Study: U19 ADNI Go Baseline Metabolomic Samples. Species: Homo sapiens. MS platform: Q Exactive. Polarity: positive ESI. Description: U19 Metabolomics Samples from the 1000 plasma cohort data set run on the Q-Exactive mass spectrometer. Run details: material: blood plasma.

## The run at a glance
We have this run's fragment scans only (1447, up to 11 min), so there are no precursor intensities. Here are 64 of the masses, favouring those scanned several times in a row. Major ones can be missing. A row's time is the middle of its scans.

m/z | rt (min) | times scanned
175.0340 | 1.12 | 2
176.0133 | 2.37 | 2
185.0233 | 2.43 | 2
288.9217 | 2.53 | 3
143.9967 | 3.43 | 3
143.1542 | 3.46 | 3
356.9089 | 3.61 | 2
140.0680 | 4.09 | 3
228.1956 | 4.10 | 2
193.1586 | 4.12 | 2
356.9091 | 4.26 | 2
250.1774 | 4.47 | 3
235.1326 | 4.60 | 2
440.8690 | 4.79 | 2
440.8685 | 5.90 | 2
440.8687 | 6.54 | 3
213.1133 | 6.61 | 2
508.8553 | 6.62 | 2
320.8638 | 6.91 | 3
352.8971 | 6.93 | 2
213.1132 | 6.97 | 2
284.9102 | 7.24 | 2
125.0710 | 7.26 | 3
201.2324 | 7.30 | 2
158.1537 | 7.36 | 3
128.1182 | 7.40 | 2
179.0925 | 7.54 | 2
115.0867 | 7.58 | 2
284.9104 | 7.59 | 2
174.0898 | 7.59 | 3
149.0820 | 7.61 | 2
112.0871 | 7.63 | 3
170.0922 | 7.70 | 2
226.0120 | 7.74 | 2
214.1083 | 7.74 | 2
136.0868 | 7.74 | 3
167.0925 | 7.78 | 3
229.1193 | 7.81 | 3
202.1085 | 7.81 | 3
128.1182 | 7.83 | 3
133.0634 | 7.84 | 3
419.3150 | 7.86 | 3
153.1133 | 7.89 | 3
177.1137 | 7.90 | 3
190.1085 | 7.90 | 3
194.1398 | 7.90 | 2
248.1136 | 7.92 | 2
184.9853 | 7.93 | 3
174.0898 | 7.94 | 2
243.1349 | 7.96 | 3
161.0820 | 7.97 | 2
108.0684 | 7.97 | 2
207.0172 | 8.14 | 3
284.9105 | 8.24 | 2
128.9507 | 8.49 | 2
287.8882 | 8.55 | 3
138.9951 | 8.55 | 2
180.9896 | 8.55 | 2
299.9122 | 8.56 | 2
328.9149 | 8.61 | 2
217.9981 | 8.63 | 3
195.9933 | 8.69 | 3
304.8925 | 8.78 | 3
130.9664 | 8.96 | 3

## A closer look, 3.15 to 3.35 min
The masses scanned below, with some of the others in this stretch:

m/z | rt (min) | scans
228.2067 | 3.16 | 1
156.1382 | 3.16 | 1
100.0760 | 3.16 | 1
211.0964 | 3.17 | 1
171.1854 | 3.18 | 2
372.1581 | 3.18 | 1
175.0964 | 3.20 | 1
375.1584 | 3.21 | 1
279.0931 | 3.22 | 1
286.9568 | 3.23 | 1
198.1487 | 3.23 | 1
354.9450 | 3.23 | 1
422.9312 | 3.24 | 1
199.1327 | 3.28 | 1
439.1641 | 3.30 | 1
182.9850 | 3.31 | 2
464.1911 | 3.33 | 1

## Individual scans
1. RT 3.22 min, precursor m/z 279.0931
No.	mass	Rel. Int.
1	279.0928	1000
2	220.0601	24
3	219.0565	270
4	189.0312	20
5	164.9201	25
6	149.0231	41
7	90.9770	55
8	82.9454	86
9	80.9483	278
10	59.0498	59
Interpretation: The ion is C18H16OP+. This scan alone may not settle the call.

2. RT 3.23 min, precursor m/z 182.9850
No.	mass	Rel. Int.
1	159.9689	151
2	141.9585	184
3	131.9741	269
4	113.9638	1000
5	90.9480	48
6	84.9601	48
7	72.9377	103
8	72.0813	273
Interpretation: Reads as iron adduct ion (FeC5H7N2O2+).

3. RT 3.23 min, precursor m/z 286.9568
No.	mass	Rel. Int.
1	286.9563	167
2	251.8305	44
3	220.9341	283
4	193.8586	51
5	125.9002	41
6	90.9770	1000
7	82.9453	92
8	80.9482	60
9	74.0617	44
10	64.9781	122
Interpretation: Reads as inorganic or metal-containing ion.

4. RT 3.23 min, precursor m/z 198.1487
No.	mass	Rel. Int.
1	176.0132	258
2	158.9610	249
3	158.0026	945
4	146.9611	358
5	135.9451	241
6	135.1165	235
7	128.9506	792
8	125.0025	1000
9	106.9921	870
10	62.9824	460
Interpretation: Tentative composition C11H20NO2+. This scan alone may not settle the call. Much of the strong signal is not assigned to this ion.

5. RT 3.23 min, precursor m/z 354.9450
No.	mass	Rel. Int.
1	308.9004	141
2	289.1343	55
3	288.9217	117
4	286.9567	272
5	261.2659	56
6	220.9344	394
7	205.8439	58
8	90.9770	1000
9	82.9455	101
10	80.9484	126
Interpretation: Reads as inorganic or metal-containing ion.

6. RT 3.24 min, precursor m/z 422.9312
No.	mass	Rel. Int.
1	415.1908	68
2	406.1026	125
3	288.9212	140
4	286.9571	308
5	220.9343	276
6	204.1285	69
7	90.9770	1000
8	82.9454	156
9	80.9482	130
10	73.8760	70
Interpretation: Reads as inorganic or metal-containing ion.

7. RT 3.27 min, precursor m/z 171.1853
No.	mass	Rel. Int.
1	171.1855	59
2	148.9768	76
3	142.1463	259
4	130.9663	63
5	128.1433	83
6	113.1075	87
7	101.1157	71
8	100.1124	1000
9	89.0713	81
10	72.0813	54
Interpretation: Ion C10H23N2+, likely [M+H]+ of C10H22N2; structure open.
Structure candidates for C10H22N2 [M+H]+, most likely first:
  N,N,N',N'-tetraethylethene-1,2-diamine, CCN(C=CN(CC)CC)CC, p=17%
  something else, p=83%
Peak formulas, by exact mass:
  m/z 171.1855 C10H23N2+ precursor
  m/z 128.1433 C8H18N+ (loss of C2H5N)
  m/z 113.1075 C6H13N2+ (loss of C4H10)
  m/z 100.1124 C6H14N+ (loss of C4H9N)
  m/z 72.0813 C4H10N+ (loss of C6H13N)

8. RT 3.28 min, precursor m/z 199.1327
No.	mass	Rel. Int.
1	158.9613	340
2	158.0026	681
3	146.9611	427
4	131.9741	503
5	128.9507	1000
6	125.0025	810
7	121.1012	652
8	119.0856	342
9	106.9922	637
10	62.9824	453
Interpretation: Ion C11H19O3+, likely [M+H]+ of C11H18O3; structure open. Much of the strong signal is not assigned to this ion.

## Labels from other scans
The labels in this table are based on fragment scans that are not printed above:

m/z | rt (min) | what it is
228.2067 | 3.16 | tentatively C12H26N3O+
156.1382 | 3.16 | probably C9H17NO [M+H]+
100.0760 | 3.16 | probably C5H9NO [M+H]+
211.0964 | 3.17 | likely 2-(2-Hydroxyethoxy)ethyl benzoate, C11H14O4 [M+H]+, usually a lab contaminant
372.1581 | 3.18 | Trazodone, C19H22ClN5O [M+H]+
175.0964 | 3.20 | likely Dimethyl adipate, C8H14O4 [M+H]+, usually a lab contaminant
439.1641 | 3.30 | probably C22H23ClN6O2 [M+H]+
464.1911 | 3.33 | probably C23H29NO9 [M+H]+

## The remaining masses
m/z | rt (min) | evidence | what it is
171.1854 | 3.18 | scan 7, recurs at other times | probably C10H22N2 [M+H]+ (perhaps background, or a peak's tail)
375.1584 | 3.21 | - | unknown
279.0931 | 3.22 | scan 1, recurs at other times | probably C18H16OP+ (perhaps background, or a peak's tail)
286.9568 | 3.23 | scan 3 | probably an inorganic or metal-containing ion
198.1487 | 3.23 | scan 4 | tentatively C11H20NO2+ (the spectrum may be mixed)
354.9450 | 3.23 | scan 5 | probably an inorganic or metal-containing ion
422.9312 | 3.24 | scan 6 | probably an inorganic or metal-containing ion
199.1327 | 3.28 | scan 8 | probably C11H18O3 [M+H]+ (the spectrum may be mixed)
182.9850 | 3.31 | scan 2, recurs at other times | probably an iron adduct ion (perhaps background, or a peak's tail)